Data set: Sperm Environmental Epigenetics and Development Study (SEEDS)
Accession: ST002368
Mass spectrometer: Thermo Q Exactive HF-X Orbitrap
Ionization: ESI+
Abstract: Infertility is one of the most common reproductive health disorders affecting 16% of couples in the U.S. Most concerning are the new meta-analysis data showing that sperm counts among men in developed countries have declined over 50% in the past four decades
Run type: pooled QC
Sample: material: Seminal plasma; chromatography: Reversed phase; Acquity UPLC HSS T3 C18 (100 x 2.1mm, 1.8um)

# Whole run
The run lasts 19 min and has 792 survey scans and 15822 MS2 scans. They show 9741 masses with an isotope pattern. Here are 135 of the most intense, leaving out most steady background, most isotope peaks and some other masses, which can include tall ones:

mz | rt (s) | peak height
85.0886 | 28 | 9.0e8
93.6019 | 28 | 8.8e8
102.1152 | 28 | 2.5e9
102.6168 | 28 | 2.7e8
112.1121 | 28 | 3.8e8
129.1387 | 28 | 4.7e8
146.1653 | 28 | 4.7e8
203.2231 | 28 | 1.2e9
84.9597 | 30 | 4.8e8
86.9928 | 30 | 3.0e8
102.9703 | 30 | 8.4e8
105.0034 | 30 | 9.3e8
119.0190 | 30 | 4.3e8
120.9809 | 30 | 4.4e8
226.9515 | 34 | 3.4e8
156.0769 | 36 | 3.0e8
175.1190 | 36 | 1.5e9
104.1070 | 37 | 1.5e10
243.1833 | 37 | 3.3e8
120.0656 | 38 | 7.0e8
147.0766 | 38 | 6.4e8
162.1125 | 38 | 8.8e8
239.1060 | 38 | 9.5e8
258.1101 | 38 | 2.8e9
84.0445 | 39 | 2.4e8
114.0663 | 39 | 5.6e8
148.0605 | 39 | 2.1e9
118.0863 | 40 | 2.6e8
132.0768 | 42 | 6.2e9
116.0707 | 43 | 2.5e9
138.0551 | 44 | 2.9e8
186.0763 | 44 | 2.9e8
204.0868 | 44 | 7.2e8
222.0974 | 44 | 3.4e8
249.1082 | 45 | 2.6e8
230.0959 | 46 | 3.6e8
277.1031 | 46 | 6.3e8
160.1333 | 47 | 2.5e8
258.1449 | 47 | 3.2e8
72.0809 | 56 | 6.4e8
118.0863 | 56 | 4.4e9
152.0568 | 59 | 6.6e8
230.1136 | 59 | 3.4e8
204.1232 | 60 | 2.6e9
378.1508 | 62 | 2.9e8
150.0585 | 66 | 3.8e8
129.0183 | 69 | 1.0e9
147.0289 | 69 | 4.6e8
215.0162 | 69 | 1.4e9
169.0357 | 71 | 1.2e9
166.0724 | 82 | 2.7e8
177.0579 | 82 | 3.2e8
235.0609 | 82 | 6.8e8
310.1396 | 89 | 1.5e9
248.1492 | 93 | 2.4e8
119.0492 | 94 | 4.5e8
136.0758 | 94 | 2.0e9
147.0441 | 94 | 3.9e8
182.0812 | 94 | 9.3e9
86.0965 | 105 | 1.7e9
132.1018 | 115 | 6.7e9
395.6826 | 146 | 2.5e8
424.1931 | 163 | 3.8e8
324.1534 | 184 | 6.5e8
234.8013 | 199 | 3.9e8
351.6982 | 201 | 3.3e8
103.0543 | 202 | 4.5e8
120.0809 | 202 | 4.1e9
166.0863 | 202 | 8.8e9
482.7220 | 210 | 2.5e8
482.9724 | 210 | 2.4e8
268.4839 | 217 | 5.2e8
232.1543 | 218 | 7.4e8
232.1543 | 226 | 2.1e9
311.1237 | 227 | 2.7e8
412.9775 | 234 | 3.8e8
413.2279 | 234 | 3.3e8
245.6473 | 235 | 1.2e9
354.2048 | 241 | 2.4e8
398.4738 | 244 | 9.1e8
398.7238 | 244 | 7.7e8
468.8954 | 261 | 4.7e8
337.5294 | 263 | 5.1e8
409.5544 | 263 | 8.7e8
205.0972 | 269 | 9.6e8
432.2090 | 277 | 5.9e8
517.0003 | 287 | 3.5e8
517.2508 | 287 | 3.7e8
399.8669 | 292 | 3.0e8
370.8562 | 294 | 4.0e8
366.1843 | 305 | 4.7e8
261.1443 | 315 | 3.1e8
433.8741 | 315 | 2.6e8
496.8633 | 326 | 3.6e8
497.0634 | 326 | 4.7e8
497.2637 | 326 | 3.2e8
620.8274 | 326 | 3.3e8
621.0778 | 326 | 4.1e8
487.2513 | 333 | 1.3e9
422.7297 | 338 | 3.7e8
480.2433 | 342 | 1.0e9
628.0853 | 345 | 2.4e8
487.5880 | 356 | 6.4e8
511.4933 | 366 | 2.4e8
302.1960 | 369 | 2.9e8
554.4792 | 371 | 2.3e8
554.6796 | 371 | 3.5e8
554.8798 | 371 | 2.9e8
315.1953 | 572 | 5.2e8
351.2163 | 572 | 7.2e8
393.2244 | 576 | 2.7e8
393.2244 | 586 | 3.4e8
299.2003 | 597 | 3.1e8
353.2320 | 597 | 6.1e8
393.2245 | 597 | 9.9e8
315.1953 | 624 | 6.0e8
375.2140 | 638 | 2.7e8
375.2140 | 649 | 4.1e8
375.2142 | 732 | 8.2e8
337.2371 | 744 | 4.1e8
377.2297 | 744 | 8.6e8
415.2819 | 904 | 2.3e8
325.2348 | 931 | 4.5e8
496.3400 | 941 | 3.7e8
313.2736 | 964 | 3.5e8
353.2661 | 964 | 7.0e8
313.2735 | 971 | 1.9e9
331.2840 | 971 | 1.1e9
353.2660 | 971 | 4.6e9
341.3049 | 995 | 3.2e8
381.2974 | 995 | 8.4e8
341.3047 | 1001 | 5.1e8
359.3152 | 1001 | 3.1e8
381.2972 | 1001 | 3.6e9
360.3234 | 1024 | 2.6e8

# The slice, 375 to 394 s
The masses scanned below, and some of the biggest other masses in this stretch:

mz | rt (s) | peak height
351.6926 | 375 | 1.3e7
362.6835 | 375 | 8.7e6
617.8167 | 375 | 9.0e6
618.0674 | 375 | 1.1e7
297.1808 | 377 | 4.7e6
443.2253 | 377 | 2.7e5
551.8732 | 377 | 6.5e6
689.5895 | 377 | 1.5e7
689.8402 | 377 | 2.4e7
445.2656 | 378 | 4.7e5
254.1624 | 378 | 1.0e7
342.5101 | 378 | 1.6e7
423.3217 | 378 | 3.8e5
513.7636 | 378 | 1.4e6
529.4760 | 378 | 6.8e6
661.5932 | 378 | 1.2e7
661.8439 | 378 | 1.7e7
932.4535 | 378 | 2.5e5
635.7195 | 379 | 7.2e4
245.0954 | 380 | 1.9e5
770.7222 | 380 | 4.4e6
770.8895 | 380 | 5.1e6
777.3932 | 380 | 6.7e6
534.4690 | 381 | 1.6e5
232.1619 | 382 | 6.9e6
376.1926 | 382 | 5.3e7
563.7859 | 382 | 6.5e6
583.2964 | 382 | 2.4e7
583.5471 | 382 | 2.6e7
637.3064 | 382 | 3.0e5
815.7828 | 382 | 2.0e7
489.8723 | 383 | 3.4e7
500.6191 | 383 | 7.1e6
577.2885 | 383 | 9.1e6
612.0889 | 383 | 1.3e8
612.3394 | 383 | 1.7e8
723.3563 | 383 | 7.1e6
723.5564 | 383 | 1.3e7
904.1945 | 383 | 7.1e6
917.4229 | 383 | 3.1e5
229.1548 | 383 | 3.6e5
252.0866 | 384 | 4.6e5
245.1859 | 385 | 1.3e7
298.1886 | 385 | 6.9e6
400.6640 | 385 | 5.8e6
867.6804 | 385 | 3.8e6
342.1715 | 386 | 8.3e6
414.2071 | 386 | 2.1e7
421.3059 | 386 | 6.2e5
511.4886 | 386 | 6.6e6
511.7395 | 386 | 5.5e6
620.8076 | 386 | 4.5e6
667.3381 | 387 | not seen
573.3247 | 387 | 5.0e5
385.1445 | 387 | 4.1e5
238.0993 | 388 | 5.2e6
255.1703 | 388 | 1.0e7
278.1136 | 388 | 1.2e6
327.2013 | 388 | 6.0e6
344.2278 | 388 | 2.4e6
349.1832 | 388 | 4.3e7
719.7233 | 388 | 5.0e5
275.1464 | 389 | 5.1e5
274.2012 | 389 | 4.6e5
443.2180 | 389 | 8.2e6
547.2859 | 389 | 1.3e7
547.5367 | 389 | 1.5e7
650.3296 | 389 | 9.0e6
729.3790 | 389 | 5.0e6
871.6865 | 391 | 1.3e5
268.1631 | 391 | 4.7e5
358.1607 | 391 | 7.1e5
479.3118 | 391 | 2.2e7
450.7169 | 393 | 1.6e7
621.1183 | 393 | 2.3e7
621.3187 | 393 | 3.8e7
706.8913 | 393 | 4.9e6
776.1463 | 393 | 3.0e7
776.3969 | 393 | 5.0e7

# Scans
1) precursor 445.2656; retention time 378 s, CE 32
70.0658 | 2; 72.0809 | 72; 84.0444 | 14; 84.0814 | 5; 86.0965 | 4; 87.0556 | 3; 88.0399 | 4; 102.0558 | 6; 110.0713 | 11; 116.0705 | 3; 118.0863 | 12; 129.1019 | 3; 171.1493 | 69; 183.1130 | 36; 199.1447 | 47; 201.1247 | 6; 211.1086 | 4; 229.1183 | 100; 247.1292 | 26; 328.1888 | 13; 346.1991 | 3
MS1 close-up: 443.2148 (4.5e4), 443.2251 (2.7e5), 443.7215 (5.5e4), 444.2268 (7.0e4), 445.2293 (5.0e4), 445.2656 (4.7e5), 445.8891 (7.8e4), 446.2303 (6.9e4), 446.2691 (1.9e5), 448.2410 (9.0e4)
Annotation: Ion C20H37N4O7+, likely [M+H]+ of C20H36N4O7; structure open. Confidence 1.00.
Peaks:
  m/z 72.0809 C4H10N+
  m/z 84.0444 C4H6NO+
  m/z 84.0814 C5H10N+
  m/z 86.0965 C5H12N+
  m/z 102.0558 C4H8NO2+
  m/z 110.0713 C5H8N3+
  m/z 118.0863 C5H12NO2+
  m/z 171.1493 C9H19N2O+
  m/z 183.1130 C9H15N2O2+
  m/z 199.1447 C10H19N2O2+
  m/z 229.1183 C10H17N2O4+
  m/z 247.1292 C10H19N2O5+
Candidates for C20H36N4O7 [M+H]+, with the chance of each:
  CC(C)C(N)C(=O)NC(C(=O)NC(CCC(=O)O)C(=O)NC(C(=O)O)C(C)C)C(C)C (in silico): 19%
  not listed: 81%

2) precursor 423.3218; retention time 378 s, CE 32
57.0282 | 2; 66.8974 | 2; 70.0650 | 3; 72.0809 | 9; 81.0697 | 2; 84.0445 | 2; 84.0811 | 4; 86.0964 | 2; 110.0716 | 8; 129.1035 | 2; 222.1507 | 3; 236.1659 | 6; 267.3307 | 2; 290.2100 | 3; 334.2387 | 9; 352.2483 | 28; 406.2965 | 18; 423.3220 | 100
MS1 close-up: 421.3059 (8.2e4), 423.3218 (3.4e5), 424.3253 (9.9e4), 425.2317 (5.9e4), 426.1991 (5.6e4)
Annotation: Composition C24H43N2O4+; not identified further. Confidence 0.98.
Peaks:
  m/z 70.0650 C4H8N+
  m/z 72.0809 C4H10N+
  m/z 81.0697 C6H9+
  m/z 84.0445 C4H6NO+
  m/z 84.0811 C5H10N+
  m/z 86.0964 C5H12N+
  m/z 334.2387 C20H32NO3+
  m/z 352.2483 C20H34NO4+
  m/z 406.2965 C24H40NO4+
  m/z 423.3220 precursor

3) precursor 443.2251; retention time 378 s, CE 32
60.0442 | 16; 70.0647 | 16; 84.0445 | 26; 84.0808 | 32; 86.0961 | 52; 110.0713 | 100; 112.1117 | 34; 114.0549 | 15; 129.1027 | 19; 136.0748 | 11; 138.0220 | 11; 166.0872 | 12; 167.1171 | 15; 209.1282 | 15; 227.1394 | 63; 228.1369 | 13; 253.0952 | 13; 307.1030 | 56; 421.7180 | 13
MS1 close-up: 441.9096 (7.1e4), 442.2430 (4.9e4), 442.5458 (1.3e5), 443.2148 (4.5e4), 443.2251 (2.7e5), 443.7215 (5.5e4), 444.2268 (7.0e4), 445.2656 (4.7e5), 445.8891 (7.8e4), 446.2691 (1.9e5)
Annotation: By mass alone: 129.1027 C6H13N2O+, 114.0549 C5H8NO2+, 112.1117 C7H14N+, 110.0713 C5H8N3+, 86.0961 C5H12N+, 84.0808 C5H10N+, 84.0445 C4H6NO+, 70.0647 C4H8N+, 60.0442 C2H6NO+. No confident formula. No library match.

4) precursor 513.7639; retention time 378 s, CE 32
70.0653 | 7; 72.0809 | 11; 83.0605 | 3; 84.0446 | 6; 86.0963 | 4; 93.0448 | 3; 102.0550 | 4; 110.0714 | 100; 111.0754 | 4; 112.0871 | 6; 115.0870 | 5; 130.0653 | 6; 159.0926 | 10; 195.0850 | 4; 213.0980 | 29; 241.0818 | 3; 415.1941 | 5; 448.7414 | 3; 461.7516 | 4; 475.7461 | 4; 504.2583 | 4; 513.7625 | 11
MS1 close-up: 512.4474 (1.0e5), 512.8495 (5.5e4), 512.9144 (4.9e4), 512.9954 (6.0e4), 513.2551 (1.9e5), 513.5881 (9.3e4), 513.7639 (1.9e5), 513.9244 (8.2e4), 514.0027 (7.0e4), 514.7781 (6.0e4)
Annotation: By mass alone: 130.0653 C9H8N+, 112.0871 C5H10N3+, 110.0714 C5H8N3+, 84.0446 C4H6NO+, 72.0809 C4H10N+, 70.0653 C4H8N+. No confident formula. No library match. The spectrum may be mixed.

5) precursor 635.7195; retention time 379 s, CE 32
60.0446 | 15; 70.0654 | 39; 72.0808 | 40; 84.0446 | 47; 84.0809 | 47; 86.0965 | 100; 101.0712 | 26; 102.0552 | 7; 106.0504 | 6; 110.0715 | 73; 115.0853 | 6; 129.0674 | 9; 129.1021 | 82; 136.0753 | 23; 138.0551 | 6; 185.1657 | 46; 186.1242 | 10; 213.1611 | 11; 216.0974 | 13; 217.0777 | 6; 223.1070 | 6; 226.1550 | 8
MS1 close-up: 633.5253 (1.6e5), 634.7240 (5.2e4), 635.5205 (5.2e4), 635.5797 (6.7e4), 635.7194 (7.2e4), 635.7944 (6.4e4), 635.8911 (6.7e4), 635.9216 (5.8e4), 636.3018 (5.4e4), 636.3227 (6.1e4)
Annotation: By mass alone: 138.0551 C7H8NO2+, 129.1021 C6H13N2O+, 110.0715 C5H8N3+, 106.0504 C3H8NO3+, 102.0552 C4H8NO2+, 101.0712 C4H9N2O+, 86.0965 C5H12N+, 84.0809 C5H10N+, 84.0446 C4H6NO+, 72.0808 C4H10N+, 70.0654 C4H8N+, 60.0446 C2H6NO+. No confident formula. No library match. The spectrum may be mixed.

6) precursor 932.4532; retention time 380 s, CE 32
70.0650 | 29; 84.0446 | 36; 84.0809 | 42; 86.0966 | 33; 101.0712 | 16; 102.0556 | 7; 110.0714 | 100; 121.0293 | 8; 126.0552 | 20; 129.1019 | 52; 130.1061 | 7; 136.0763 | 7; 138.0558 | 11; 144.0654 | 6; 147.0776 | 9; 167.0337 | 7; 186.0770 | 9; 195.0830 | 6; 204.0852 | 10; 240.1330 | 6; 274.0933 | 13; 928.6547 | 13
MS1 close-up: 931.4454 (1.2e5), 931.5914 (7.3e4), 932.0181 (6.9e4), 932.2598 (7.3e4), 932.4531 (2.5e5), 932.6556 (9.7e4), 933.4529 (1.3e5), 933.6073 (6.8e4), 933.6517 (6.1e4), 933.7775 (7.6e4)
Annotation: By mass alone: 144.0654 C6H10NO3+, 136.0763 C8H10NO+, 126.0552 C6H8NO2+, 110.0714 C5H8N3+, 102.0556 C4H8NO2+, 101.0712 C4H9N2O+, 86.0966 C5H12N+, 84.0809 C5H10N+, 84.0446 C4H6NO+, 70.0650 C4H8N+. No confident formula. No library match.

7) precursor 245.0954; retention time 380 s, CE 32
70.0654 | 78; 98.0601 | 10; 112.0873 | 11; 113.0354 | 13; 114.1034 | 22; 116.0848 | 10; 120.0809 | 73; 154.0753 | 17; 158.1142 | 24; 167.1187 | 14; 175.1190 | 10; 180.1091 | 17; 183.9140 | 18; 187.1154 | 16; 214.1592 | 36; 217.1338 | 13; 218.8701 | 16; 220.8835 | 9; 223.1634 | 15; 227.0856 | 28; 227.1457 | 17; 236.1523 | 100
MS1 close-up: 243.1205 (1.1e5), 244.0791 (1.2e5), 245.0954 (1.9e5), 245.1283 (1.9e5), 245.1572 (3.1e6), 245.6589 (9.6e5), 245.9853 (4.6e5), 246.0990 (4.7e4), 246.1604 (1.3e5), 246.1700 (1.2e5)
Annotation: By mass alone: 120.0809 C8H10N+, 98.0601 C5H8NO+, 70.0654 C4H8N+. No confident formula. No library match. The spectrum may be mixed.

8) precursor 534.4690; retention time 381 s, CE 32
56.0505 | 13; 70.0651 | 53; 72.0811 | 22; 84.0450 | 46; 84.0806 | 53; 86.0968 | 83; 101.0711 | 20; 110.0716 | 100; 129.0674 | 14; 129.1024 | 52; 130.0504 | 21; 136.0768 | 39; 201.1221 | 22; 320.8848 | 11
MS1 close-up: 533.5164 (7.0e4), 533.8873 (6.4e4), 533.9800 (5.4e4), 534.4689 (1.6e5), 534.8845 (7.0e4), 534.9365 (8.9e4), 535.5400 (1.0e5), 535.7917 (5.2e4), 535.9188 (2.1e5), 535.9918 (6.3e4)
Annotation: By mass alone: 130.0504 C5H8NO3+, 129.1024 C6H13N2O+, 110.0716 C5H8N3+, 101.0711 C4H9N2O+, 86.0968 C5H12N+, 84.0806 C5H10N+, 84.0450 C4H6NO+, 72.0811 C4H10N+, 70.0651 C4H8N+. No confident formula. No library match. The spectrum may be mixed.

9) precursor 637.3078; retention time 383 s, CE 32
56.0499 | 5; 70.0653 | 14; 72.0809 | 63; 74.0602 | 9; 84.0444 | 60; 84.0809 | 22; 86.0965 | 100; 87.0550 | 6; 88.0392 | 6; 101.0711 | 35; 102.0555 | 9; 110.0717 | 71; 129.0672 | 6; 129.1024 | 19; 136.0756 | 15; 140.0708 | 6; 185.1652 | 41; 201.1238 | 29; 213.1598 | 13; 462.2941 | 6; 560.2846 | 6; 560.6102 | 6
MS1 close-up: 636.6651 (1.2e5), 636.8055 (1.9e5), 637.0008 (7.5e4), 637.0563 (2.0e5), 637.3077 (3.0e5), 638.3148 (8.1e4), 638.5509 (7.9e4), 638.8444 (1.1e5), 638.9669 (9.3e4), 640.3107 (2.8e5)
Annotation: By mass alone: 140.0708 C7H10NO2+, 136.0756 C8H10NO+, 129.1024 C6H13N2O+, 110.0717 C5H8N3+, 102.0555 C4H8NO2+, 101.0711 C4H9N2O+, 88.0392 C3H6NO2+, 87.0550 C3H7N2O+, 86.0965 C5H12N+, 84.0809 C5H10N+, 84.0444 C4H6NO+, 74.0602 C3H8NO+, 72.0809 C4H10N+, 70.0653 C4H8N+, 56.0499 C3H6N+. Candidate ion formulas, none certain: C30H45N4O11+ 0.18. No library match. The spectrum may be mixed.

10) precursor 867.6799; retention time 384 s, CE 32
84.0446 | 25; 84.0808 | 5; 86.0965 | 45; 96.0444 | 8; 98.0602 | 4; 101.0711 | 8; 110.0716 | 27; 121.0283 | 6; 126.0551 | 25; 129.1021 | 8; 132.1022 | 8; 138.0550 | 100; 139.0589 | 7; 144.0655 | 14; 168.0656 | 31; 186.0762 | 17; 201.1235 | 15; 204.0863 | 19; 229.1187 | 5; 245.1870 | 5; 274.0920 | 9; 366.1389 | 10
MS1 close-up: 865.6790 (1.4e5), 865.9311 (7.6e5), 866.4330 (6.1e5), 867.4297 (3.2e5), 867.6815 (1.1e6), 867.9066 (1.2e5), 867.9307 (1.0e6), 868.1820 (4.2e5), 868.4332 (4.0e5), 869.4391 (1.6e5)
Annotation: By mass alone: 168.0656 C8H10NO3+, 144.0655 C6H10NO3+, 138.0550 C7H8NO2+, 132.1022 C6H14NO2+, 129.1021 C6H13N2O+, 126.0551 C6H8NO2+, 110.0716 C5H8N3+, 101.0711 C4H9N2O+, 96.0444 C5H6NO+, 86.0965 C5H12N+, 84.0446 C4H6NO+. No confident formula. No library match. The spectrum may be mixed.

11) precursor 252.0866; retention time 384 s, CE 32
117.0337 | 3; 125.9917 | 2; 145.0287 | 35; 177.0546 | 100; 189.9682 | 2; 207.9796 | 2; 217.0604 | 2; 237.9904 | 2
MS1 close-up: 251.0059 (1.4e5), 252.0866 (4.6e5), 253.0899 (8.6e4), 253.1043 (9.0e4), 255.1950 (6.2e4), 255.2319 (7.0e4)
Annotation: Composition C12H14NO5+; not identified further. Confidence 0.99.
Peaks:
  m/z 145.0287 C9H5O2+
  m/z 177.0546 C10H9O3+

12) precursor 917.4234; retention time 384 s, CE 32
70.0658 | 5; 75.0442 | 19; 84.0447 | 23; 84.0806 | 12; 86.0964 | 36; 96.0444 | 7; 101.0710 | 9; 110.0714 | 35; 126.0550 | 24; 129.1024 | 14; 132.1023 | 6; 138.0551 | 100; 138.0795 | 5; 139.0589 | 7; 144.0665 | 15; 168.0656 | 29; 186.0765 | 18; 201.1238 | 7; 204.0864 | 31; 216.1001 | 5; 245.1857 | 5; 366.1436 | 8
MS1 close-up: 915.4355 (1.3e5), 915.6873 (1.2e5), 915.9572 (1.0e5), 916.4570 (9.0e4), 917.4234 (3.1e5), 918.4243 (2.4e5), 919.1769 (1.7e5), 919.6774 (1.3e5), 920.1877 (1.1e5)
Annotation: By mass alone: 168.0656 C8H10NO3+, 138.0551 C7H8NO2+, 132.1023 C6H14NO2+, 129.1024 C6H13N2O+, 126.0550 C6H8NO2+, 110.0714 C5H8N3+, 101.0710 C4H9N2O+, 96.0444 C5H6NO+, 86.0964 C5H12N+, 84.0806 C5H10N+, 84.0447 C4H6NO+, 75.0442 C3H7O2+, 70.0658 C4H8N+. No confident formula. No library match.

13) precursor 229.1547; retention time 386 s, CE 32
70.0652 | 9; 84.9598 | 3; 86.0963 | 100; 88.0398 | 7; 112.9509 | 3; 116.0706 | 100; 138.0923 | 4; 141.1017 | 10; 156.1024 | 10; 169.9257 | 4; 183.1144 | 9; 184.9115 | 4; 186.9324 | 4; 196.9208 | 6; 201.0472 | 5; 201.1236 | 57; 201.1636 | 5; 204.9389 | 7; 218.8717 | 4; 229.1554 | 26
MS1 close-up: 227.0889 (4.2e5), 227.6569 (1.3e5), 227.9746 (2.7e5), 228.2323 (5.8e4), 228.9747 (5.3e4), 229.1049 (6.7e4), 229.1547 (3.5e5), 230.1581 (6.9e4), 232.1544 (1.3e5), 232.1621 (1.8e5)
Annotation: Ion C11H21N2O3+, likely [M+H]+ of C11H20N2O3; structure open. Confidence 0.93.
Peaks:
  m/z 70.0652 C4H8N+
  m/z 86.0963 C5H12N+
  m/z 88.0398 C3H6NO2+
  m/z 116.0706 C5H10NO2+
  m/z 138.0923 C8H12NO+
  m/z 141.1017 C7H13N2O+
  m/z 156.1024 C8H14NO2+
  m/z 201.1236 C9H17N2O3+
  m/z 229.1554 precursor
Candidates for C11H20N2O3 [M+H]+, with the chance of each:
  H-Ile-Pro-OH, CCC(C)C(N)C(=O)N1CCCC1C(=O)O: 36%
  Leucylproline, CC(C)CC(N)C(=O)N1CCCC1C(=O)O: 14%
  CC(C)(C)C(N)C(=O)N1CCCC1C(=O)O: 5%
  not listed: 45%

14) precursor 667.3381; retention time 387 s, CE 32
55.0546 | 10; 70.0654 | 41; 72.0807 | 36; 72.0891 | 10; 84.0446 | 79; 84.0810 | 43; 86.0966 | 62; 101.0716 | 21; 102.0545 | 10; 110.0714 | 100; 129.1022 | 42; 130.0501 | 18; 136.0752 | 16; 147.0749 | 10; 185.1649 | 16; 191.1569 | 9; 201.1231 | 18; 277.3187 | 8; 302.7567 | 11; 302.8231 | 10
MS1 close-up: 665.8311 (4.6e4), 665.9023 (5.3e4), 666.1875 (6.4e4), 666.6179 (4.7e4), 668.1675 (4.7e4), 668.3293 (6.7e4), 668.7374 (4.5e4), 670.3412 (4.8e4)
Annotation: By mass alone: 130.0501 C5H8NO3+, 129.1022 C6H13N2O+, 110.0714 C5H8N3+, 102.0545 C4H8NO2+, 101.0716 C4H9N2O+, 86.0966 C5H12N+, 84.0810 C5H10N+, 84.0446 C4H6NO+, 72.0807 C4H10N+, 70.0654 C4H8N+, 55.0546 C4H7+. No confident formula. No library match.

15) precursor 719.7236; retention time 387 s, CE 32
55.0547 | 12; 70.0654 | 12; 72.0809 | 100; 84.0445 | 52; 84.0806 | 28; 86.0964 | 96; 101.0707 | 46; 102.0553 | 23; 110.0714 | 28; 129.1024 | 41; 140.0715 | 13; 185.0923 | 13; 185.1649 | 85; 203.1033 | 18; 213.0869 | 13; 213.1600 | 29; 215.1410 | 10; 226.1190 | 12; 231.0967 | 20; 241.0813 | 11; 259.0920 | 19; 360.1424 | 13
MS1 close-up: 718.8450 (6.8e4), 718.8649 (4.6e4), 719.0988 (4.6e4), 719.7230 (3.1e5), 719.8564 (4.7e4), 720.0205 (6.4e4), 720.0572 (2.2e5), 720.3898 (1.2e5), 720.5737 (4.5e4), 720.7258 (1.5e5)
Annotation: By mass alone: 129.1024 C6H13N2O+, 110.0714 C5H8N3+, 102.0553 C4H8NO2+, 101.0707 C4H9N2O+, 86.0964 C5H12N+, 84.0806 C5H10N+, 84.0445 C4H6NO+, 72.0809 C4H10N+, 70.0654 C4H8N+, 55.0547 C4H7+. No confident formula. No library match. The spectrum may be mixed.

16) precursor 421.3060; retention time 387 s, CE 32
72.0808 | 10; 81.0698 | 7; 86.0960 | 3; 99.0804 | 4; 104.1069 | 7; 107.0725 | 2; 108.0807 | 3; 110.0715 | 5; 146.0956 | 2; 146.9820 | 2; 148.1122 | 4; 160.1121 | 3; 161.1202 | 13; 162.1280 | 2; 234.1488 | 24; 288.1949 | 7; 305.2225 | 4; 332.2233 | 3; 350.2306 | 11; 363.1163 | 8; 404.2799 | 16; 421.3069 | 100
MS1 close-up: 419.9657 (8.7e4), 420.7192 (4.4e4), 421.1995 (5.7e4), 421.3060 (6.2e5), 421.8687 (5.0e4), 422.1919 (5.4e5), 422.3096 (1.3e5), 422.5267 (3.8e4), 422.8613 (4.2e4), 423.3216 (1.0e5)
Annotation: Tentative composition C24H41N2O4+. Confidence 0.82.
Peaks:
  m/z 72.0808 C4H10N+
  m/z 81.0698 C6H9+
  m/z 86.0960 C5H12N+
  m/z 99.0804 C6H11O+
  m/z 104.1069 C5H14NO+
  m/z 108.0807 C7H10N+
  m/z 146.0956 C10H12N+
  m/z 148.1122 C10H14N+
  m/z 160.1121 C11H14N+
  m/z 161.1202 C11H15N+•
  m/z 162.1280 C11H16N+
  m/z 234.1488 C14H20NO2+
  m/z 305.2225 C18H29N2O2+
  m/z 332.2233 C20H30NO3+
  m/z 404.2799 C24H38NO4+
  m/z 421.3069 precursor

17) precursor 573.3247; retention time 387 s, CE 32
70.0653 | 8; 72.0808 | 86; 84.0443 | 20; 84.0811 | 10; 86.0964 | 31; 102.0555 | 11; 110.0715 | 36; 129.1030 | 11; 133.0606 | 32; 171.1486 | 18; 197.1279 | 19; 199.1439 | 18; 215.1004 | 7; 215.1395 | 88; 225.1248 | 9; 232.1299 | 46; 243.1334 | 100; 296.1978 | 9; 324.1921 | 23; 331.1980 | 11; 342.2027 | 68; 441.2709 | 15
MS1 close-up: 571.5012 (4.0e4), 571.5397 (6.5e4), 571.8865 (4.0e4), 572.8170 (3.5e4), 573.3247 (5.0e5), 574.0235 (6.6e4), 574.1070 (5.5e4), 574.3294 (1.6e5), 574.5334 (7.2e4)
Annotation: Ion C25H45N6O9+, likely [M+H]+ of C25H44N6O9; structure open. Confidence 1.00.
Peaks:
  m/z 70.0653 C4H8N+
  m/z 72.0808 C4H10N+
  m/z 84.0443 C4H6NO+
  m/z 84.0811 C5H10N+
  m/z 86.0964 C5H12N+
  m/z 102.0555 C4H8NO2+
  m/z 110.0715 C5H8N3+
  m/z 129.1030 C6H13N2O+
  m/z 133.0606 C4H9N2O3+
  m/z 171.1486 C9H19N2O+
  m/z 197.1279 C10H17N2O2+
  m/z 199.1439 C10H19N2O2+
  m/z 215.1395 C10H19N2O3+
  m/z 232.1299 C9H18N3O4+
  m/z 243.1334 C11H19N2O4+
  m/z 296.1978 C15H26N3O3+
  m/z 324.1921 C16H26N3O4+
  m/z 331.1980 C14H27N4O5+
  m/z 342.2027 C16H28N3O5+
  m/z 441.2709 C21H37N4O6+
Candidates for C25H44N6O9 [M+H]+, with the chance of each:
  CC(C)CC(NC(=O)C(N)CCC(=O)O)C(=O)NC(C(=O)NC(C(=O)NC(CC(N)=O)C(=O)O)C(C)C)C(C)C (in silico): 15%
  not listed: 85%

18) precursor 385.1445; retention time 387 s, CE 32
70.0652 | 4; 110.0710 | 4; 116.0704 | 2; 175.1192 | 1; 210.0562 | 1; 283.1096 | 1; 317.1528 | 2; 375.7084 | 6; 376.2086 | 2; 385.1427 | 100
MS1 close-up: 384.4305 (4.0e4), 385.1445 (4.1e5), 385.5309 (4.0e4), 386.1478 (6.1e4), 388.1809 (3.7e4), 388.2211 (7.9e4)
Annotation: By mass alone: 116.0704 C5H10NO2+, 110.0710 C5H8N3+, 70.0652 C4H8N+. No confident formula. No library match.

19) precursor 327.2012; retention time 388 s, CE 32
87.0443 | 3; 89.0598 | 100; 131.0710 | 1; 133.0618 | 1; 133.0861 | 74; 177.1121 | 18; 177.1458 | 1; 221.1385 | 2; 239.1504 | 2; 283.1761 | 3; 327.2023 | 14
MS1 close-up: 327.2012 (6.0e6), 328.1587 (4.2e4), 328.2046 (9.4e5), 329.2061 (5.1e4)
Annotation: Composition C14H31O8+; not identified further. Confidence 1.00.
Peaks:
  m/z 89.0598 C4H9O2+
  m/z 133.0861 C6H13O3+
  m/z 177.1121 C8H17O4+
  m/z 327.2023 precursor

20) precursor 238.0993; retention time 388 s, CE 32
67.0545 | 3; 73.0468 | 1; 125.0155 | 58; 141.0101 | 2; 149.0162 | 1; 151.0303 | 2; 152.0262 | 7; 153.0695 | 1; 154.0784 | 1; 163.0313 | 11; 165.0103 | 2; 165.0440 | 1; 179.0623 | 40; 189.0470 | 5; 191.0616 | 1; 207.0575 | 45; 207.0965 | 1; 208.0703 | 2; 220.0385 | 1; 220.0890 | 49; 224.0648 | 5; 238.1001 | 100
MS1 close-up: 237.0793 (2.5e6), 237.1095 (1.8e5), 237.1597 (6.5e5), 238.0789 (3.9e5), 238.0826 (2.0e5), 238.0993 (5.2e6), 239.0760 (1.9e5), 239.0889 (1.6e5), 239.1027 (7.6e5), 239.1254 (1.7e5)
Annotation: Ketamine, CNC1(c2ccccc2Cl)CCCCC1=O; C13H16ClNO, [M+H]+. No standard was run. Confidence 0.96.
Peaks:
  m/z 67.0545 C5H7+
  m/z 125.0155 C7H6Cl+ chlorobenzyl
  m/z 152.0262 C8H7ClN+
  m/z 163.0313 C10H8Cl+
  m/z 165.0103 C9H6ClO+
  m/z 179.0623 C11H12Cl+
  m/z 189.0470 C12H10Cl+
  m/z 207.0575 C12H12ClO+
  m/z 220.0890 C13H15ClN+
  m/z 238.1001 precursor
Candidates for C13H16ClNO [M+H]+, with the chance of each:
  Ketamine, CNC1(c2ccccc2Cl)CCCCC1=O: 96%
  not listed: 4%

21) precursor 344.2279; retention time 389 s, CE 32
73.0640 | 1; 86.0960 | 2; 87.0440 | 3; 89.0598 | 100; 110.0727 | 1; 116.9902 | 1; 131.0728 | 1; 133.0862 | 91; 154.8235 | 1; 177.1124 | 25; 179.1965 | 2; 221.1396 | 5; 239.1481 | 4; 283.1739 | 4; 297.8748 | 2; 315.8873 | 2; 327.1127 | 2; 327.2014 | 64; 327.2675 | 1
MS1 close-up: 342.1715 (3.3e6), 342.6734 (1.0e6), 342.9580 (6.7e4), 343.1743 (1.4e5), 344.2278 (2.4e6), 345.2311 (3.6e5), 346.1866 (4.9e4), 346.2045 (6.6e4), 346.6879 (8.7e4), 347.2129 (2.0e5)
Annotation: Appears at about the same time as scan 19, and the two masses fit one molecule, C14H30O8, as [M+H]+ there and [M+NH4]+ here. heptaethylene glycol, OCCOCCOCCOCCOCCOCCOCCO; C14H30O8, [M+NH4]+. No standard was run. Confidence 0.96.
Peaks:
  m/z 89.0598 C4H9O2+
  m/z 133.0862 C6H13O3+
  m/z 177.1124 C8H17O4+
  m/z 327.2014 C14H31O8+
Candidates for C14H30O8 [M+NH4]+, with the chance of each:
  heptaethylene glycol, OCCOCCOCCOCCOCCOCCOCCO: 96%
  not listed: 4%

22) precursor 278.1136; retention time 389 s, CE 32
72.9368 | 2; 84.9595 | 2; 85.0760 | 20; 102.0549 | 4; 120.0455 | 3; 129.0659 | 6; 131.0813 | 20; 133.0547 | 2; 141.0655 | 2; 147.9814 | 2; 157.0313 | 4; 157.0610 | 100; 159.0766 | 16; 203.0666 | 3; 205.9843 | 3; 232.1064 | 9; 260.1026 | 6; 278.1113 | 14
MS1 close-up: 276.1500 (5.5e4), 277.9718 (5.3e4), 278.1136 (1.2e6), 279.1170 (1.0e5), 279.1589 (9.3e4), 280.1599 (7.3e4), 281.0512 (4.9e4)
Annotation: Ion C13H16N3O4+, likely [M+H]+ of C13H15N3O4; structure open. Confidence 0.99.
Peaks:
  m/z 85.0760 C4H9N2+
  m/z 102.0549 C4H8NO2+
  m/z 129.0659 C5H9N2O2+
  m/z 131.0813 C5H11N2O2+
  m/z 157.0610 C6H9N2O3+
  m/z 159.0766 C6H11N2O3+
  m/z 260.1026 C13H14N3O3+
  m/z 278.1113 precursor
Candidates for C13H15N3O4 [M+H]+, with the chance of each:
  O=C(O)CN1CCN(C(=O)Nc2ccccc2)CC1=O (in silico): 21%
  not listed: 79%

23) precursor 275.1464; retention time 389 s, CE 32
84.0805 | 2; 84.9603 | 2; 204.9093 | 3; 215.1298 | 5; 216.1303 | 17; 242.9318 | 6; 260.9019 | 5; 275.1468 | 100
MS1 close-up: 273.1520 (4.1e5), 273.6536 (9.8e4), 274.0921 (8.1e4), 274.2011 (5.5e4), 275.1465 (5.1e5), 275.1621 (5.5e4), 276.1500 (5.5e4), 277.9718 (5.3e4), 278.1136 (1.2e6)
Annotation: Tentative composition C16H20NO3+. The selected precursor is its M+1 isotope peak.

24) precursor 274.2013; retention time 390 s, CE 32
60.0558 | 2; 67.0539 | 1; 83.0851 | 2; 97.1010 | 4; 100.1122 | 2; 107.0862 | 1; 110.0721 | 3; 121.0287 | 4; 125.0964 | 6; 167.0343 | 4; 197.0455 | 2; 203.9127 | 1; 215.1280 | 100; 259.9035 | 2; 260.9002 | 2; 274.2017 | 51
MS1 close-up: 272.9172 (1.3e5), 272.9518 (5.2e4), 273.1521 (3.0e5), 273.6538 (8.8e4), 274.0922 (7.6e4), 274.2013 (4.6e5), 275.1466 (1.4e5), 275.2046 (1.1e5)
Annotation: Composition C14H28NO4+; not identified further. Confidence 0.99.
Peaks:
  m/z 121.0287 C7H5O2+
  m/z 125.0964 C8H13O+
  m/z 215.1280 C11H19O4+
  m/z 274.2017 precursor

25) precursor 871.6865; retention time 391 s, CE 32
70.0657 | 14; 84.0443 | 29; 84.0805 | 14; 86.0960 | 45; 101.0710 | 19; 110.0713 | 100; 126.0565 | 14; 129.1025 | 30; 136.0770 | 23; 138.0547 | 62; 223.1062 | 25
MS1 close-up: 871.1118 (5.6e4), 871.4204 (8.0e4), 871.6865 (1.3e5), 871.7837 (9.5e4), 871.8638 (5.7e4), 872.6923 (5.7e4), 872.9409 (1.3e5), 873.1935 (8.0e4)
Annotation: By mass alone: 138.0547 C7H8NO2+, 129.1025 C6H13N2O+, 110.0713 C5H8N3+, 101.0710 C4H9N2O+, 86.0960 C5H12N+, 84.0805 C5H10N+, 84.0443 C4H6NO+, 70.0657 C4H8N+. No confident formula. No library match. The spectrum may be mixed.

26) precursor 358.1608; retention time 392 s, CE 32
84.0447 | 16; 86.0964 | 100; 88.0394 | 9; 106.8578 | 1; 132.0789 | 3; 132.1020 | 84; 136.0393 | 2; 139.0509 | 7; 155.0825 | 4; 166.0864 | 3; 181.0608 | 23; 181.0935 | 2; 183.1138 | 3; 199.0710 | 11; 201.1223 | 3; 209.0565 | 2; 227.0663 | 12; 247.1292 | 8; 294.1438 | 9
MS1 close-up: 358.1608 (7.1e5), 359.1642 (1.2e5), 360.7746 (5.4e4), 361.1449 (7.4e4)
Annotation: Ion C15H24N3O7+, likely [M+H]+ of C15H23N3O7; structure open. Confidence 0.91.
Peaks:
  m/z 84.0447 C4H6NO+
  m/z 86.0964 C5H12N+
  m/z 88.0394 C3H6NO2+
  m/z 132.1020 C6H14NO2+
  m/z 139.0509 C6H7N2O2+
  m/z 181.0608 C8H9N2O3+
  m/z 199.0710 C8H11N2O4+
  m/z 227.0663 C9H11N2O5+
  m/z 247.1292 C10H19N2O5+
Candidates for C15H23N3O7 [M+H]+, with the chance of each:
  CCC(C)C(NC(=O)C(CC(=O)O)NC(=O)C1CCC(=O)N1)C(=O)O (in silico): 14%
  not listed: 86%

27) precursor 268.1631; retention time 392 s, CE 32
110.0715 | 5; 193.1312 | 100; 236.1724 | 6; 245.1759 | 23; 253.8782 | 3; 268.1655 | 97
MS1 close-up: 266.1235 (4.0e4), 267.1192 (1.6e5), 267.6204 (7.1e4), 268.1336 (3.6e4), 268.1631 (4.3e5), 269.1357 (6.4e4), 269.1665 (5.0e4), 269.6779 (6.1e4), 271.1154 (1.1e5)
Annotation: Mass differences fit C2H5NO2 to 193.1312. No confident formula. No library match.

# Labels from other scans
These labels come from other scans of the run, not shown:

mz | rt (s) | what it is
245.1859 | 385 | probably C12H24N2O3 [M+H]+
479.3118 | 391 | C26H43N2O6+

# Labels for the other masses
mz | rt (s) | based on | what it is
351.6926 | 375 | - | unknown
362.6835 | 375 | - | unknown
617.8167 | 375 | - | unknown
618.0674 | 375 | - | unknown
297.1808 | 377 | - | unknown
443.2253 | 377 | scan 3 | unknown
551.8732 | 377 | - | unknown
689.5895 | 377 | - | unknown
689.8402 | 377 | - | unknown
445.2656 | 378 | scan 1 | probably C20H36N4O7 [M+H]+
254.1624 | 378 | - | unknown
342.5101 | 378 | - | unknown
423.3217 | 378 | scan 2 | C24H43N2O4+
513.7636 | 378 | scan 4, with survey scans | probably an isotope peak of 513.2622
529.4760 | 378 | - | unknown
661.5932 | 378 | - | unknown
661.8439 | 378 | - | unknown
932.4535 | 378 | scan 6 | unknown
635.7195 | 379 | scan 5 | unknown
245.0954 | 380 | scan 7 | unknown
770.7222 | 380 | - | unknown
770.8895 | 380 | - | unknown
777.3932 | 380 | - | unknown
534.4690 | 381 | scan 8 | unknown
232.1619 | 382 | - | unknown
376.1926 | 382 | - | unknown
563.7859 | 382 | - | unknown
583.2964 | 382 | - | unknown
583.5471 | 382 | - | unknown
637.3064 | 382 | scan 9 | unknown
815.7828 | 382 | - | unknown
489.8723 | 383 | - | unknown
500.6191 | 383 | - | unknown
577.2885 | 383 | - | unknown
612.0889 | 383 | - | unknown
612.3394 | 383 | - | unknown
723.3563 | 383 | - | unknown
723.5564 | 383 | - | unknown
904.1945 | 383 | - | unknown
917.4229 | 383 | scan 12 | unknown
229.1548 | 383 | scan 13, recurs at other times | probably C11H20N2O3 [M+H]+ (perhaps background, or a peak's tail)
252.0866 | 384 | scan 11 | C12H14NO5+
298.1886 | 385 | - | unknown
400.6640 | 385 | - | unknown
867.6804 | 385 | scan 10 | unknown
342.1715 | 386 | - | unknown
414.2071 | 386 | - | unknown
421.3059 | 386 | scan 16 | tentatively C24H41N2O4+
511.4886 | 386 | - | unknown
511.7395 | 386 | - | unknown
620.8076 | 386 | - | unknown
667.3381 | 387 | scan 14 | unknown
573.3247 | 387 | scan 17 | probably C25H44N6O9 [M+H]+
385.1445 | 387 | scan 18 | unknown
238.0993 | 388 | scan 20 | Ketamine, C13H16ClNO [M+H]+
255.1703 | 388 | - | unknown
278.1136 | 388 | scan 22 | probably C13H15N3O4 [M+H]+
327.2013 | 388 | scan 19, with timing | probably [M+H]+ of the molecule that gives 344.2278 (heptaethylene glycol), usually a lab contaminant
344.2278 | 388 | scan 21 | heptaethylene glycol, C14H30O8 [M+NH4]+, usually a lab contaminant
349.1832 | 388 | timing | probably [M+Na]+ of the molecule that gives 344.2278 (heptaethylene glycol), usually a lab contaminant
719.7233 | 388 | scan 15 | unknown
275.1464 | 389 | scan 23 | perhaps an isotope peak of C16H20NO3+
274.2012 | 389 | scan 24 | C14H28NO4+
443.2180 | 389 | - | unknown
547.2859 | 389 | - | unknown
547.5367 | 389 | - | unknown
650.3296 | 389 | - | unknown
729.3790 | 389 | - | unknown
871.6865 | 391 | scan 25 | unknown
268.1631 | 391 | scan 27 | unknown
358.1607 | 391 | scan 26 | probably C15H23N3O7 [M+H]+
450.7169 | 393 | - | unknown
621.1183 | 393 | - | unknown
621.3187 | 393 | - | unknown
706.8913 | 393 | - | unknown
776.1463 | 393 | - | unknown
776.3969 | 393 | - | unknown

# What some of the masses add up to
- At 388 s, 3 masses probably come from one molecule, heptaethylene glycol (C14H30O8), usually a lab contaminant: 344.2278 [M+NH4]+, 327.2013 [M+H]+ and 349.1832 [M+Na]+.